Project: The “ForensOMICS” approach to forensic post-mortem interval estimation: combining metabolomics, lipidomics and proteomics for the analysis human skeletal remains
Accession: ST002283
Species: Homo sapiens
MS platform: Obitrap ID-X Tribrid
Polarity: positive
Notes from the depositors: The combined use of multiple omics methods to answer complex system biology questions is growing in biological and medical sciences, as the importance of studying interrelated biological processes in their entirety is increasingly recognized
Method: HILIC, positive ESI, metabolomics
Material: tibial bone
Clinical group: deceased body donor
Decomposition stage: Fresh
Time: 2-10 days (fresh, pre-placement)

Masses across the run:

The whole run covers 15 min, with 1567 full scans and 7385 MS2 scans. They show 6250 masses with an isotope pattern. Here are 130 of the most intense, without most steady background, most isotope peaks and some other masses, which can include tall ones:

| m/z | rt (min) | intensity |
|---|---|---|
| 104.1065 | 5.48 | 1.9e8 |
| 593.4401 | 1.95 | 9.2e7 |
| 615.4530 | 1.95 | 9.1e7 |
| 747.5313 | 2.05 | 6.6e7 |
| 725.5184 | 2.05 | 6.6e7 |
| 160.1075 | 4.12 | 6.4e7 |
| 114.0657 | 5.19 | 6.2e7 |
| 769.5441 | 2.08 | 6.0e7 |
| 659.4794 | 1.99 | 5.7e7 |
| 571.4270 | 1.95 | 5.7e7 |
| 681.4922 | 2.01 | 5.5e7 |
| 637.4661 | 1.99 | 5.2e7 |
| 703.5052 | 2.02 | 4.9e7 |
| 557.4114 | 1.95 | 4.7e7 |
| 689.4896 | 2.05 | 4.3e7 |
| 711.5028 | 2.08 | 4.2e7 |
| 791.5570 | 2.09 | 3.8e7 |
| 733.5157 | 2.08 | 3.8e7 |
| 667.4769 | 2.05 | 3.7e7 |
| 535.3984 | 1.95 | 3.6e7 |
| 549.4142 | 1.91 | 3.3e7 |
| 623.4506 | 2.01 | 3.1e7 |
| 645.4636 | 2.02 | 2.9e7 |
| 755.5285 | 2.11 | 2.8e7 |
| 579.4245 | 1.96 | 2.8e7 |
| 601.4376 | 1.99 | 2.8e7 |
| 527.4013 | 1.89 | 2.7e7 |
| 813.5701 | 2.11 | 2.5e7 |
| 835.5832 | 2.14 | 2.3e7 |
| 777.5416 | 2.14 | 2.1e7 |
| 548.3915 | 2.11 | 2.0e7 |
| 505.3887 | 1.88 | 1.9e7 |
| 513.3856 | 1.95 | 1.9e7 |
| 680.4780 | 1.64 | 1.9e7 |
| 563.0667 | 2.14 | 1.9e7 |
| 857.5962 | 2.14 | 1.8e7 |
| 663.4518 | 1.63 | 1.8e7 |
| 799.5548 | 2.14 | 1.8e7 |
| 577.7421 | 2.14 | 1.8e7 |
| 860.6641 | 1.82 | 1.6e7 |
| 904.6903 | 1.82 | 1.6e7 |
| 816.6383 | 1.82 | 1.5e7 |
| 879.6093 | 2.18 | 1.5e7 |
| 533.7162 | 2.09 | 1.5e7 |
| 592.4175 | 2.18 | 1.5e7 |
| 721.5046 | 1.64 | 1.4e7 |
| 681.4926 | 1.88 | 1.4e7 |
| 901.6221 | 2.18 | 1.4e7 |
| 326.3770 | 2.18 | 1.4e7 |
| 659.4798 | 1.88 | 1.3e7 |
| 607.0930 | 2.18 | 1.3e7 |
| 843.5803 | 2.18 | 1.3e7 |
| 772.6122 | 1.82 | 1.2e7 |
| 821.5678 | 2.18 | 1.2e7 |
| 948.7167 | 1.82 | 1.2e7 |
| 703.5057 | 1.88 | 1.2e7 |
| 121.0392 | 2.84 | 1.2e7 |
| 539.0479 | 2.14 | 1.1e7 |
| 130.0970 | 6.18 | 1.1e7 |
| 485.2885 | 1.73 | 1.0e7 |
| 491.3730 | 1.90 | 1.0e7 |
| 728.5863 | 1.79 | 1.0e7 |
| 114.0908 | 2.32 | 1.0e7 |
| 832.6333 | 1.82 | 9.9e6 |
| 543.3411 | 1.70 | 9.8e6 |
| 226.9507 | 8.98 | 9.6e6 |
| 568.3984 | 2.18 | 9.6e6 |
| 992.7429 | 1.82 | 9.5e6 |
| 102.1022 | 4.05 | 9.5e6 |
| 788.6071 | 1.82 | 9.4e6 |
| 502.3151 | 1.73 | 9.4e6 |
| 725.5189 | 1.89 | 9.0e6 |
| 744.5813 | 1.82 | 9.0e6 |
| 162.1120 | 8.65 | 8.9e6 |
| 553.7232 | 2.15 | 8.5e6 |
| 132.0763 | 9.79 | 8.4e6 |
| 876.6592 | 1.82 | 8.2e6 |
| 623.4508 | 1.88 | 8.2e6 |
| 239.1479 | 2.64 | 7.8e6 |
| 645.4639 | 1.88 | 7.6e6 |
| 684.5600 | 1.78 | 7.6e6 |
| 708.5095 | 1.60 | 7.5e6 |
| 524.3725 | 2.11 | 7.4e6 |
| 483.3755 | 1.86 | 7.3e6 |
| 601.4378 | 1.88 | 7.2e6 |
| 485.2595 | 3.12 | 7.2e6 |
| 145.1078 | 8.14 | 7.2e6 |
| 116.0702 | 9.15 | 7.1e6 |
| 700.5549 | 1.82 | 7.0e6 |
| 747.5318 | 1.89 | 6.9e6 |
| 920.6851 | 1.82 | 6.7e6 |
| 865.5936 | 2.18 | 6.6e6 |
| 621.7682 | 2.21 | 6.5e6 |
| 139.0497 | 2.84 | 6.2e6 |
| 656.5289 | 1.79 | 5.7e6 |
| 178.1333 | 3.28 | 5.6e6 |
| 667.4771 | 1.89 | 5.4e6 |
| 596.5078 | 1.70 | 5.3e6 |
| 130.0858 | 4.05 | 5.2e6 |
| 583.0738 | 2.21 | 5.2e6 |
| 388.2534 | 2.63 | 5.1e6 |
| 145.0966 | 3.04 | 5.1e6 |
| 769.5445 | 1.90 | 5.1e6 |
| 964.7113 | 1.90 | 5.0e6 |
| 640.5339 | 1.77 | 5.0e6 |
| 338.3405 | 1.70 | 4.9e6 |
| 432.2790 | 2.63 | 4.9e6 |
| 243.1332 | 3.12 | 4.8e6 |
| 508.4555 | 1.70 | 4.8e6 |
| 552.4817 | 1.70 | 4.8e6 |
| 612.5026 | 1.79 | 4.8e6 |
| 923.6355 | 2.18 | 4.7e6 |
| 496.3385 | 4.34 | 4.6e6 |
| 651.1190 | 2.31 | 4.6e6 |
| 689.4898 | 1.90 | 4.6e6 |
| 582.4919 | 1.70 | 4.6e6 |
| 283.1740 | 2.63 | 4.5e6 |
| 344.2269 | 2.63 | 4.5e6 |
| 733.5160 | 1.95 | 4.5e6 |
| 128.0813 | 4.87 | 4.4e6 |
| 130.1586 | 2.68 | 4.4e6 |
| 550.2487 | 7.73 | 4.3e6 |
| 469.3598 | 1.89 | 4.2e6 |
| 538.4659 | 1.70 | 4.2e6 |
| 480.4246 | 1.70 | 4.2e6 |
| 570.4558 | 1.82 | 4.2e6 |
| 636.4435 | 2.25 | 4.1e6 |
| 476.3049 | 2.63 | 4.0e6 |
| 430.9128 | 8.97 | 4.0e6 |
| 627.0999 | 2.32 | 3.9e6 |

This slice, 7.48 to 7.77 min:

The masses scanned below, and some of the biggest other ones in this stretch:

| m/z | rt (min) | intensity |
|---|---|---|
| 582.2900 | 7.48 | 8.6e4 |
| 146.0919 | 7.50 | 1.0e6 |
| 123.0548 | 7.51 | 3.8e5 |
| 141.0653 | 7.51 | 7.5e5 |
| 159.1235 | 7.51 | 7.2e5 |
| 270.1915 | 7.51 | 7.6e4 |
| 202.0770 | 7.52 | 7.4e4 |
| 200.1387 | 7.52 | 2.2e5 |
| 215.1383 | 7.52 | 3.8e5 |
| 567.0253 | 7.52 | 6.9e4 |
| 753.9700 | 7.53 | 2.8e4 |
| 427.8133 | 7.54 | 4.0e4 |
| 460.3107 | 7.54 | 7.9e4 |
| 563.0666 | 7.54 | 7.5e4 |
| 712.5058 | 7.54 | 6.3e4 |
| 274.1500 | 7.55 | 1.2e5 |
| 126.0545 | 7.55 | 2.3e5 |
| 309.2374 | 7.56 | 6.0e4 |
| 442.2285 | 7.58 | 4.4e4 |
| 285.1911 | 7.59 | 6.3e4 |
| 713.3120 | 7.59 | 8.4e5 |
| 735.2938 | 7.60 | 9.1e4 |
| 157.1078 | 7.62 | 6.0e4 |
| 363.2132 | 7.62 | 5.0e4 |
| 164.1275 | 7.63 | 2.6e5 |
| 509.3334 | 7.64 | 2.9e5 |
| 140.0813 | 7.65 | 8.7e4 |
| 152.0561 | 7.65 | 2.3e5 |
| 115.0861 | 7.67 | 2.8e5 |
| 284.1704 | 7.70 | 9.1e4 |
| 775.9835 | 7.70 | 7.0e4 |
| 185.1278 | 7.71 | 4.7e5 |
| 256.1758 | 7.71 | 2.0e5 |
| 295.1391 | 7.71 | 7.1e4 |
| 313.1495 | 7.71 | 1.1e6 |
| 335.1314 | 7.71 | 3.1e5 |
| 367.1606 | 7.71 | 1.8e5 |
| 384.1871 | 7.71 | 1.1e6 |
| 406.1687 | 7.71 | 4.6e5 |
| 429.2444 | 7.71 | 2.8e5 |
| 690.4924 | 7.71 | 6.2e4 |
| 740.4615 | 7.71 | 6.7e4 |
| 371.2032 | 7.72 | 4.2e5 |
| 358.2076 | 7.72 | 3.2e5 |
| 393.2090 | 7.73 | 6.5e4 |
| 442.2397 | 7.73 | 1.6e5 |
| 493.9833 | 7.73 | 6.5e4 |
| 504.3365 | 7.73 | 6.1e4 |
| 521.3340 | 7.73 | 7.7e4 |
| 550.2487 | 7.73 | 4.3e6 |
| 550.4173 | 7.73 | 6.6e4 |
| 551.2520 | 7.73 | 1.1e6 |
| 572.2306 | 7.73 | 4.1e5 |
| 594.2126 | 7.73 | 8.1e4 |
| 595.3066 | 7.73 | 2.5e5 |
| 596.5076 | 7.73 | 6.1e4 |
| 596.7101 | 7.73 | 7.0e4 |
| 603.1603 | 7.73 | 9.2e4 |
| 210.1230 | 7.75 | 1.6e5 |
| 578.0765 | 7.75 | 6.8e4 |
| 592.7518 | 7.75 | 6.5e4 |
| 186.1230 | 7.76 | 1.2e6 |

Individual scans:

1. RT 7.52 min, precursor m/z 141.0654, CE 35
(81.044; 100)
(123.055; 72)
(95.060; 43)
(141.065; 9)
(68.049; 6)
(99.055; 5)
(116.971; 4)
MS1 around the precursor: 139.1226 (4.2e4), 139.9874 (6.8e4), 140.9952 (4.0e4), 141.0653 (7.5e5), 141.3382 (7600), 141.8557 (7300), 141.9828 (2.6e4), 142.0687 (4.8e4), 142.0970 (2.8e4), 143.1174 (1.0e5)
Tentatively imidazole propionate, O=C(O)CCc1c[nH]cn1 (C6H8N2O2, [M+H]+).
Annotated peaks:
68.049: C4H6N+ loss of C2H3NO2
81.044: C4H5N2+ loss of C2H4O2
95.060: C5H7N2+ loss of CH2O2
99.055: C4H7N2O+ loss of C2H2O
123.055: C6H7N2O+ loss of H2O
141.065: C6H9N2O2+ precursor
Chance of each structure for C6H8N2O2 [M+H]+:
imidazole propionate, O=C(O)CCc1c[nH]cn1 (53%)
2-(1,2-dihydropyrazin-2-yl)acetic acid, O=C(O)CC1C=NC=CN1 (5%)
not listed (42%)

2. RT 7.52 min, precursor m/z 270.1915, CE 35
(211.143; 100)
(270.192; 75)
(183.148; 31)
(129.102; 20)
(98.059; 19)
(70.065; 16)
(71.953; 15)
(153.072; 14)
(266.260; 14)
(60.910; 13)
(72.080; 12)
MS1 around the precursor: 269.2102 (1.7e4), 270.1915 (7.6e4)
Ion C12H24N5O2+, likely [M+H]+ of C12H23N5O2; structure open.
Annotated peaks:
70.065: C4H8N+
72.080: C4H10N+
98.059: C5H8NO+
129.102: C6H13N2O+
183.148: C10H19N2O+ loss of C2H5N3O
211.143: C11H19N2O2+ loss of CH5N3
270.192: C12H24N5O2+ precursor
Chance of each structure for C12H23N5O2 [M+H]+:
cyclo(L-Leu-Arg), CC(C)CC1NC(=O)C(CCCNC(=N)N)NC1=O (12%)
CC(C)C1NC(=O)C(CCCNC(=N)N)N(C)C1=O (in silico) (4%)
not listed (84%)

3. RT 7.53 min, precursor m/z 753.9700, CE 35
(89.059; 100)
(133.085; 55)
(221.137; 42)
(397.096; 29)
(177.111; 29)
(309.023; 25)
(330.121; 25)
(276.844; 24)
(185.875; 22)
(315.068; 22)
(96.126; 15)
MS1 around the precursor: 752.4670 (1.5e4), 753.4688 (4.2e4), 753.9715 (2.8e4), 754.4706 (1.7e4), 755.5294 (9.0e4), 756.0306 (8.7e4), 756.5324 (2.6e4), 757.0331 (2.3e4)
Not annotated. The spectrum may be mixed.

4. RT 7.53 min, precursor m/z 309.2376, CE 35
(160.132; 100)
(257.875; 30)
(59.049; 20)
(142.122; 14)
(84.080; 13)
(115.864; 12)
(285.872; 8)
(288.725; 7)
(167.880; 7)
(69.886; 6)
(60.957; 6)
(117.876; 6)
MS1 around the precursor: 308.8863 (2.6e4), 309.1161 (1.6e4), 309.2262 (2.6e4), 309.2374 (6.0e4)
Tentative formulas, best first: C14H33N2O5+ 0.26. The spectrum may be mixed.

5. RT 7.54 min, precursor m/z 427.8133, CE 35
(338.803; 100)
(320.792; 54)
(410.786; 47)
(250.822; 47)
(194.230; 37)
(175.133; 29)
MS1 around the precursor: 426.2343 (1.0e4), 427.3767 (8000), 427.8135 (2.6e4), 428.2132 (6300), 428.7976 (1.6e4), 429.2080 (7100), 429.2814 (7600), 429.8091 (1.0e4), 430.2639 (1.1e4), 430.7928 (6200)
Likely inorganic or metal-containing ion.

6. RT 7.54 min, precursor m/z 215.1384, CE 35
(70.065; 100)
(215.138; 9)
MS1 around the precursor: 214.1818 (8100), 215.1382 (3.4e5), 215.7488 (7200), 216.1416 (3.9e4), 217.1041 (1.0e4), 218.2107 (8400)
Tentative composition C10H19N2O3+.
Annotated peaks:
70.065: C4H8N+
215.138: C10H19N2O3+ precursor
Chance of each structure for C10H18N2O3 [M+H]+:
H-Pro-Val-OH, CC(C)C(NC(=O)C1CCCN1)C(=O)O (25%)
not listed (75%)

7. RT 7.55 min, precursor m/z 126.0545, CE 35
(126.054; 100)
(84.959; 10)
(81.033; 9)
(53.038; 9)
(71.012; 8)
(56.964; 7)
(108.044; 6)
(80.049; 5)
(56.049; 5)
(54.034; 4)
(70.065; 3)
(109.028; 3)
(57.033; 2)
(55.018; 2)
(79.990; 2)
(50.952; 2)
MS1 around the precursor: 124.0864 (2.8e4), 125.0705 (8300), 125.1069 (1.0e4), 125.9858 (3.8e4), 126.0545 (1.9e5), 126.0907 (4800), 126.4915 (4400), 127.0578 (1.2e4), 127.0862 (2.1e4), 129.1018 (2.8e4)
Ion C6H8NO2+, likely [M+H]+ of C6H7NO2; structure open.
Annotated peaks:
53.038: C4H5+ loss of C2H3NO2
54.034: C3H4N+ loss of C3H4O2
55.018: C3H3O+ loss of C3H5NO
56.049: C3H6N+ loss of C3H2O2
57.033: C3H5O+ loss of C3H3NO
70.065: C4H8N+ loss of C2O2
71.012: C3H3O2+ loss of C3H5N
80.049: C5H6N+ loss of CH2O2
81.033: C5H5O+ loss of CH3NO
108.044: C6H6NO+ loss of H2O
109.028: C6H5O2+ loss of NH3
126.054: C6H8NO2+ precursor
Chance of each structure for C6H7NO2 [M+H]+:
7-methyl-4H-1,4-oxazepin-5-one, CC1=CC(=O)NC=CO1 (9%)
2-methyl-4H-1,4-oxazepin-5-one, CC1=CNC(=O)C=CO1 (6%)
Cc1occc(=O)c1N (in silico) (4%)
2-methyl-1,4-oxazepin-6-ol, CC1=CN=CC(O)=CO1 (3%)
Cc1c(N)occc1=O (in silico) (3%)
not listed (75%)

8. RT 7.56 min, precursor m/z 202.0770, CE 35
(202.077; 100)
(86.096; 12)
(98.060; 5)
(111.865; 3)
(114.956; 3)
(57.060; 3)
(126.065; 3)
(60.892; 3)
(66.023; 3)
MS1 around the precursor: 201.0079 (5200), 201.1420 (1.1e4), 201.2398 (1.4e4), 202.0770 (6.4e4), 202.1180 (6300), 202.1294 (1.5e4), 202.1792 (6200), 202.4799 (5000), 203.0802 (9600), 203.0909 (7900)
Unknown.

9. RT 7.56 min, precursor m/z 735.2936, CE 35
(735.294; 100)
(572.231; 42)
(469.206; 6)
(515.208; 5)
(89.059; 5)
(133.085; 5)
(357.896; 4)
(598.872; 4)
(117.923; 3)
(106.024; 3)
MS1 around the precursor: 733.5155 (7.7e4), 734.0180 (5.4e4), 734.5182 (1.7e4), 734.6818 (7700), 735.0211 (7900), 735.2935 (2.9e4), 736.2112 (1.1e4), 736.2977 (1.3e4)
Tentative composition C34H44N6NaO11+.
Annotated peaks:
89.059: C4H9O2+
133.085: C6H13O3+
735.294: C34H44N6NaO11+ precursor

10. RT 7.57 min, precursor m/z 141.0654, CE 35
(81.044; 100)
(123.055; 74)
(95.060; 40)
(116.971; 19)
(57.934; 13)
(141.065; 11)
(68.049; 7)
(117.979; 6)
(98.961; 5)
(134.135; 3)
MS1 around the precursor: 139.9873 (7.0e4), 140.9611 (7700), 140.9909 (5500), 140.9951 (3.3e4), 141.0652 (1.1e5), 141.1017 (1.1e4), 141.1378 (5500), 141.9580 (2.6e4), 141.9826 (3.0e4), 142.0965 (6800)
Tentatively imidazole propionate, O=C(O)CCc1c[nH]cn1 (C6H8N2O2, [M+H]+).
Annotated peaks:
68.049: C4H6N+ loss of C2H3NO2
81.044: C4H5N2+ loss of C2H4O2
95.060: C5H7N2+ loss of CH2O2
123.055: C6H7N2O+ loss of H2O
141.065: C6H9N2O2+ precursor
Chance of each structure for C6H8N2O2 [M+H]+:
imidazole propionate, O=C(O)CCc1c[nH]cn1 (52%)
2-(1,2-dihydropyrazin-2-yl)acetic acid, O=C(O)CC1C=NC=CN1 (5%)
not listed (43%)

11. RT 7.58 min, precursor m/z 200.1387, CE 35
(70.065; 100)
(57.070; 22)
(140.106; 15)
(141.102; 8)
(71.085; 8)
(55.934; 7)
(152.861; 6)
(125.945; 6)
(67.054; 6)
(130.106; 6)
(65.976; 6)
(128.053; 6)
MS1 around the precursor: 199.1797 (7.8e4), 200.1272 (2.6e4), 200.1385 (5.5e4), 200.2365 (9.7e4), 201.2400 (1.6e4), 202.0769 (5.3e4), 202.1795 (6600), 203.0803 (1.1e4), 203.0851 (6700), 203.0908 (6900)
Ion C9H18N3O2+, likely [M+H]+ of C9H17N3O2; structure open. The spectrum may be mixed.
Annotated peaks:
57.070: C4H9+
67.054: C5H7+
70.065: C4H8N+
71.085: C5H11+
140.106: C8H14NO+ loss of CH4N2O
141.102: C7H13N2O+ loss of C2H5NO

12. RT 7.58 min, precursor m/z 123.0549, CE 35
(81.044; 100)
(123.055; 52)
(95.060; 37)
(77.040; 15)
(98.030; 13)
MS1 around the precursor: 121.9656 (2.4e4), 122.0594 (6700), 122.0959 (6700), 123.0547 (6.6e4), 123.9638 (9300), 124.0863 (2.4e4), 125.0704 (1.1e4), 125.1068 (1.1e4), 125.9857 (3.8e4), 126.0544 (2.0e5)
Appears at about the same time as scan 1, and the two masses fit one molecule, C6H8N2O2, as [M+H]+ there and [M+H-H2O]+ here. Without that clue: Tentatively 2-Acetylpyrazine, CC(=O)c1cnccn1 (C6H6N2O, [M+H]+).
Annotated peaks:
81.044: C4H5N2+ loss of C2H2O
95.060: C5H7N2+ loss of CO
123.055: C6H7N2O+ precursor
Chance of each structure:
2-Acetylpyrazine, CC(=O)c1cnccn1 as [M+H]+ (56%)
1-pyrazin-2-ylethenol, C=C(O)c1cnccn1 as [M+H]+ (10%)
imidazole propionate, O=C(O)CCc1c[nH]cn1 as [M+H-H2O]+ (4%)
not listed (30%)

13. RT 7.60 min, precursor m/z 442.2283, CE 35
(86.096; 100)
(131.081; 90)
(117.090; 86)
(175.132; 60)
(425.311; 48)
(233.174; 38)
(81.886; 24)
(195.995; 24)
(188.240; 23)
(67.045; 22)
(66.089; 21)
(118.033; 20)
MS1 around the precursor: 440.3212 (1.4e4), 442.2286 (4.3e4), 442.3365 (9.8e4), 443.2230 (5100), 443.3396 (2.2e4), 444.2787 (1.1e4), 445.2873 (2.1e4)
Not annotated. The spectrum may be mixed.

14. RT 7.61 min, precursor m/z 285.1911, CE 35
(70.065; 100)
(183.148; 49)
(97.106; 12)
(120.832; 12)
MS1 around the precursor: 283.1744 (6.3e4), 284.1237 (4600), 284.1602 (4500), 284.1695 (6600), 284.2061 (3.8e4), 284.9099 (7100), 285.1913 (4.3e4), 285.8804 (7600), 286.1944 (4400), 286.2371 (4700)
[M+H]+ of C13H24N4O3; a weak lead is Melanocyte-inhibiting factor, CC(C)CC(NC(=O)C1CCCN1)C(=O)NCC(N)=O or something close to it.
Annotated peaks:
70.065: C4H8N+
183.148: C10H19N2O+

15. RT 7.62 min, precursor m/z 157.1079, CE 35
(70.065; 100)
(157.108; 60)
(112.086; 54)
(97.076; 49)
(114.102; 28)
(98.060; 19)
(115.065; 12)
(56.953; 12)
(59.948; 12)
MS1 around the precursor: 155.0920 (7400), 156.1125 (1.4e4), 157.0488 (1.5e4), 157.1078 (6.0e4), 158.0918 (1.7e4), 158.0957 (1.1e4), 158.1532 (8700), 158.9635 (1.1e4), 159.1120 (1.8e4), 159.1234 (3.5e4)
Ion formula C6H13N4O+; adduct and structure open.
Annotated peaks:
70.065: C4H8N+ loss of C2H5N3O
97.076: C5H9N2+ loss of CH4N2O
98.060: C5H8NO+ loss of CH5N3
112.086: C5H10N3+ loss of CH3NO
114.102: C5H12N3+ loss of HNCO
157.108: C6H13N4O+ precursor

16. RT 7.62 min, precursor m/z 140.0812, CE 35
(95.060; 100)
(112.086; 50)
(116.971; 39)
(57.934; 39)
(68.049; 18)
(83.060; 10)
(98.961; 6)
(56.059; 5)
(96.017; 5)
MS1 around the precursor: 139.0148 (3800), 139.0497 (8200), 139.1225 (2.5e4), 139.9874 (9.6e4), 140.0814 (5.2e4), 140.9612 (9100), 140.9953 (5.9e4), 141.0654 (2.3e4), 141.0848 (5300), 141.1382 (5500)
Ion C6H10N3O+, likely [M+H]+ of C6H9N3O; structure open. The spectrum may be mixed.
Annotated peaks:
68.049: C4H6N+ loss of C2H4N2O
83.060: C4H7N2+ loss of C2H3NO
95.060: C5H7N2+ loss of CH3NO
112.086: C5H10N3+ loss of CO
Chance of each structure for C6H9N3O [M+H]+:
N-[2-(1H-imidazol-5-yl)ethyl]formamide, O=CNCCc1cnc[nH]1 (35%)
not listed (65%)

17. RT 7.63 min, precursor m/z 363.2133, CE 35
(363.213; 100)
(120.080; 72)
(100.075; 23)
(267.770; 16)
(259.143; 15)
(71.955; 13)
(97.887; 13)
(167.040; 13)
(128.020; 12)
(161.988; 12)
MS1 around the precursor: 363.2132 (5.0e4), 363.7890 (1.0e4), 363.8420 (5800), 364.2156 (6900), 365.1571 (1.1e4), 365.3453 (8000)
Ion C17H27N6O3+, likely [M+H]+ of C17H26N6O3; structure open. This scan alone may not settle the call.
Annotated peaks:
100.075: C5H10NO+
120.080: C8H10N+
259.143: C15H19N2O2+
363.213: C17H27N6O3+ precursor
Chance of each structure for C17H26N6O3 [M+H]+:
NC(=O)C(Cc1ccccc1)NC(=O)CNC(=O)CCCCN=C(N)N (in silico) (16%)
not listed (84%)

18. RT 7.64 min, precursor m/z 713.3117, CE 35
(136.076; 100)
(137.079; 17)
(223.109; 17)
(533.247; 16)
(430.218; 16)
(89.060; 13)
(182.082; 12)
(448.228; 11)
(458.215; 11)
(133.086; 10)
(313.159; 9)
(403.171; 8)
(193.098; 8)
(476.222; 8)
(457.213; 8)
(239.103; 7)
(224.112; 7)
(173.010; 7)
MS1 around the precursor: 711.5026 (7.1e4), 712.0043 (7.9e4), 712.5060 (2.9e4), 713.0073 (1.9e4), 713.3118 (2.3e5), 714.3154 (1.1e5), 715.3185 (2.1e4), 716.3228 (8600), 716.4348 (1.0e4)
Precursor loses C6H12O6 to 533.247.

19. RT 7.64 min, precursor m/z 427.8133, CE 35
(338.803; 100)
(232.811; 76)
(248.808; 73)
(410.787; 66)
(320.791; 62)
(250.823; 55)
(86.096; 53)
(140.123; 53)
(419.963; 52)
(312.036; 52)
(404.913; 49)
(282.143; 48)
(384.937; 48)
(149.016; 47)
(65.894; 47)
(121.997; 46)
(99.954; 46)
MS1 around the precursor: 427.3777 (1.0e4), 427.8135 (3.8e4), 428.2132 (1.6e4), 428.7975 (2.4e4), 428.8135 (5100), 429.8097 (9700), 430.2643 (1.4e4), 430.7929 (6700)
Likely inorganic or metal-containing ion.

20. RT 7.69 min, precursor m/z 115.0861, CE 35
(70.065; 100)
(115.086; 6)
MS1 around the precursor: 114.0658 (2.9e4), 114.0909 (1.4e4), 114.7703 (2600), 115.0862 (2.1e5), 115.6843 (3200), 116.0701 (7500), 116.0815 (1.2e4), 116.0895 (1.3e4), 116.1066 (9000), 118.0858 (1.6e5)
Ion C5H11N2O+, likely [M+H]+ of C5H10N2O; structure open. Class: Carboxylic acids and derivatives. This scan alone may not settle the call.
Annotated peaks:
70.065: C4H8N+ loss of CH3NO
115.086: C5H11N2O+ precursor
Chance of each structure for C5H10N2O [M+H]+:
prolinamide, NC(=O)C1CCCN1 (26%)
3-aminopiperidin-2-one, NC1CCCNC1=O (3%)
not listed (71%)

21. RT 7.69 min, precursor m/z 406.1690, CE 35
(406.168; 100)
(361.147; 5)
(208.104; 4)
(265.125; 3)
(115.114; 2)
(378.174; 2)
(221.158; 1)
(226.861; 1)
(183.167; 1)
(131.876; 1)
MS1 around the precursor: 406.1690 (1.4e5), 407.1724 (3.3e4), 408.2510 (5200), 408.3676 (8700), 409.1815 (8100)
Ion C16H25N5NaO6+, likely [M+Na]+ of C16H25N5O6; structure open. Another ion of the same compound would help confirm this.
Annotated peaks:
208.104: C8H15N3NaO2+
265.125: C10H18N4NaO3+
361.147: C15H22N4NaO5+ loss of CH3NO
406.168: C16H25N5NaO6+ precursor

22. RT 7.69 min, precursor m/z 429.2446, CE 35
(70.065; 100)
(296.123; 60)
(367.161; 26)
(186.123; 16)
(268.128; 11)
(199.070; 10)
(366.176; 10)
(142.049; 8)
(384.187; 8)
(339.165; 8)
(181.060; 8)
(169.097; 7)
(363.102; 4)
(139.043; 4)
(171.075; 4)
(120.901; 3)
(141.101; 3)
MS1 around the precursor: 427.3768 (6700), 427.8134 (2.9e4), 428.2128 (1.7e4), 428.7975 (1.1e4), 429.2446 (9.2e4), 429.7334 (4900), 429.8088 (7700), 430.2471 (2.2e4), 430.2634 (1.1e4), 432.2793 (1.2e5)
No confident match or formula.

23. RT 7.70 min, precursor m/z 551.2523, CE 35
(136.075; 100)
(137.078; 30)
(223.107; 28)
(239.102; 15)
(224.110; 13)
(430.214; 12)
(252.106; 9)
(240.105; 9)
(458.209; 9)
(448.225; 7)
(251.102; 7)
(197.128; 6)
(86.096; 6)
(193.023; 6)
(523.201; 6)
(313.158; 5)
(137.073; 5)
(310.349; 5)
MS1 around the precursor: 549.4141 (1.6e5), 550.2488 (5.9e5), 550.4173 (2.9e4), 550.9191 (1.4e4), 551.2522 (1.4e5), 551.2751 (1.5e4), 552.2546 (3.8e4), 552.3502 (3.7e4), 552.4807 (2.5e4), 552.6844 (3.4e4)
Ion C25H36N5O9+, likely [M+H]+ of C25H35N5O9; structure open. Class: Polypeptides. What was isolated is the M+1 isotope of that ion.

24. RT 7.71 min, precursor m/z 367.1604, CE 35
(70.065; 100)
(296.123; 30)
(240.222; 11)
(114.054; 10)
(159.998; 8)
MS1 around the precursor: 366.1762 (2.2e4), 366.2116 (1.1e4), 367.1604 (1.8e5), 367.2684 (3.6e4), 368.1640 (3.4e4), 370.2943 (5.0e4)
Tentative composition C16H23N4O6+. Another ion of the same compound would help confirm this.
Annotated peaks:
70.065: C4H8N+
114.054: C5H8NO2+
159.998: C3H2N3O5+
296.123: C13H18N3O5+ loss of C3H5NO

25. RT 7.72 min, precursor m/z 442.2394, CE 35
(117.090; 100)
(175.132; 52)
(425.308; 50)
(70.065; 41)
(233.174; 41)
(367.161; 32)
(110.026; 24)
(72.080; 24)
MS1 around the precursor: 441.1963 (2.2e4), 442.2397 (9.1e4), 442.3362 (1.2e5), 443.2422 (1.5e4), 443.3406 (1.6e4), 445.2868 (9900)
Not annotated. The spectrum may be mixed.

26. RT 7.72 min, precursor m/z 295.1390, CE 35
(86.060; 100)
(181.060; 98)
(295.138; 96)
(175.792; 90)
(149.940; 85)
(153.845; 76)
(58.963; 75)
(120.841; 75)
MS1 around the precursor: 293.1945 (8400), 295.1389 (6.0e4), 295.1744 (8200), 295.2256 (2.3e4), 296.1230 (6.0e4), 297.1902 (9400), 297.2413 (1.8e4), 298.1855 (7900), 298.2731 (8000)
Tentative composition C13H19N4O4+. This scan alone may not settle the call. Much of the strong signal is not assigned to this ion.

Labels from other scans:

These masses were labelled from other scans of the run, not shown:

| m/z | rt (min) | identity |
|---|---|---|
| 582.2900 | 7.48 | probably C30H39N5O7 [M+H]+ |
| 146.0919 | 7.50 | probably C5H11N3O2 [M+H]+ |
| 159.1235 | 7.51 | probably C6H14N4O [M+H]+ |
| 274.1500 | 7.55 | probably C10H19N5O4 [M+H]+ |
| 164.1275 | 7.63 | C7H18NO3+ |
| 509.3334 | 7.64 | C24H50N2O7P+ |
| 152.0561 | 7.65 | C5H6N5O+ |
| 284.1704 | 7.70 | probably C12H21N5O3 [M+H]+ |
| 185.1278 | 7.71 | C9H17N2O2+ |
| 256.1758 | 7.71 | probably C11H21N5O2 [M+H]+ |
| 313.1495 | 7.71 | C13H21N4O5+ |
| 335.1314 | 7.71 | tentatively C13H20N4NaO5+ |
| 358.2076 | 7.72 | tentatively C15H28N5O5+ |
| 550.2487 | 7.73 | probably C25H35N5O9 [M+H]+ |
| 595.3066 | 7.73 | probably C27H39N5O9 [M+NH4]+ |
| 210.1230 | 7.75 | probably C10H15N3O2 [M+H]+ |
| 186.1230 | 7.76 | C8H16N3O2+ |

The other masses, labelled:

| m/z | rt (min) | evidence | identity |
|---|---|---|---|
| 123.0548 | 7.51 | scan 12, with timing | tentatively 2-Acetylpyrazine, C6H6N2O [M+H]+, though it may just be [M+H-H2O]+ of the molecule that gives 141.0653 (tentatively imidazole propionate) |
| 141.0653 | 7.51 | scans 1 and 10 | tentatively imidazole propionate, C6H8N2O2 [M+H]+ |
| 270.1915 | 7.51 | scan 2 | probably C12H23N5O2 [M+H]+ |
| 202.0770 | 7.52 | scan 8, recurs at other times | no label (perhaps background, or a peak's tail) |
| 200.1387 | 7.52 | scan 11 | probably C9H17N3O2 [M+H]+ (the spectrum may be mixed) |
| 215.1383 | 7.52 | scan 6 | tentatively C10H19N2O3+ |
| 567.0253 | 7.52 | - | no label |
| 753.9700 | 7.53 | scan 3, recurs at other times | no label (perhaps background, or a peak's tail) |
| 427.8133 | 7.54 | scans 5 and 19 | probably an inorganic or metal-containing ion |
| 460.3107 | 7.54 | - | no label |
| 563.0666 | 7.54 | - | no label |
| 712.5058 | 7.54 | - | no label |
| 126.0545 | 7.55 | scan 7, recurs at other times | probably C6H7NO2 [M+H]+ (perhaps background, or a peak's tail) |
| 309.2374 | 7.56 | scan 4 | no label |
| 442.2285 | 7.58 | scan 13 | no label |
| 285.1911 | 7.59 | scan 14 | tentatively Melanocyte-inhibiting factor or an isomer, C13H24N4O3 [M+H]+ |
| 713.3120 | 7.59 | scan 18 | no label |
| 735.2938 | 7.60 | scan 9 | tentatively C34H44N6NaO11+ |
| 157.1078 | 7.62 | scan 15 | C6H13N4O+ |
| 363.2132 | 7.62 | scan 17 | probably C17H26N6O3 [M+H]+ |
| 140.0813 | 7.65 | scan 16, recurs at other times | probably C6H9N3O [M+H]+ (the spectrum may be mixed) (perhaps background, or a peak's tail) |
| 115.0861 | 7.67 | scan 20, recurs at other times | probably C5H10N2O [M+H]+ (perhaps background, or a peak's tail) |
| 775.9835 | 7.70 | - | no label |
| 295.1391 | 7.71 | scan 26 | tentatively C13H19N4O4+ (the spectrum may be mixed) |
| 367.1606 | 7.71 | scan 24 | tentatively C16H23N4O6+ |
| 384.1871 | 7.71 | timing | probably [M+H]+ of the molecule that gives 406.1687 (C16H25N5O6) |
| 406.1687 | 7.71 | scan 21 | probably C16H25N5O6 [M+Na]+ |
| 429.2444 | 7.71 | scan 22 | no label |
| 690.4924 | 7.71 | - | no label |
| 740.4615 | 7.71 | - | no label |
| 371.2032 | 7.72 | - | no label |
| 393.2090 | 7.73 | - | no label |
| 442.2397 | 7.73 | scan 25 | no label |
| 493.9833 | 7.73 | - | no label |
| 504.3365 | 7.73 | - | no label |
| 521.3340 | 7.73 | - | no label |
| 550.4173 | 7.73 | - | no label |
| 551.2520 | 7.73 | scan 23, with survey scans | probably an isotope peak of 550.2487 |
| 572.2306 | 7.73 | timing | probably [M+Na]+ of the molecule that gives 550.2487 (C25H35N5O9) |
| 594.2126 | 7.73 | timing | probably [M+2Na-H]+ of the molecule that gives 550.2487 (C25H35N5O9) |
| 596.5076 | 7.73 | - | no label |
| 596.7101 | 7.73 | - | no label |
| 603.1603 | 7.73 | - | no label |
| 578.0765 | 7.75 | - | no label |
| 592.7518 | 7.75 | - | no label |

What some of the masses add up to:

- At 7.71 min, 2 masses probably come from one molecule, C16H25N5O6: 406.1687 [M+Na]+ and 384.1871 [M+H]+.
- At 7.73 min, 3 masses probably come from one molecule, C25H35N5O9: 550.2487 [M+H]+, 572.2306 [M+Na]+ and 594.2126 [M+2Na-H]+.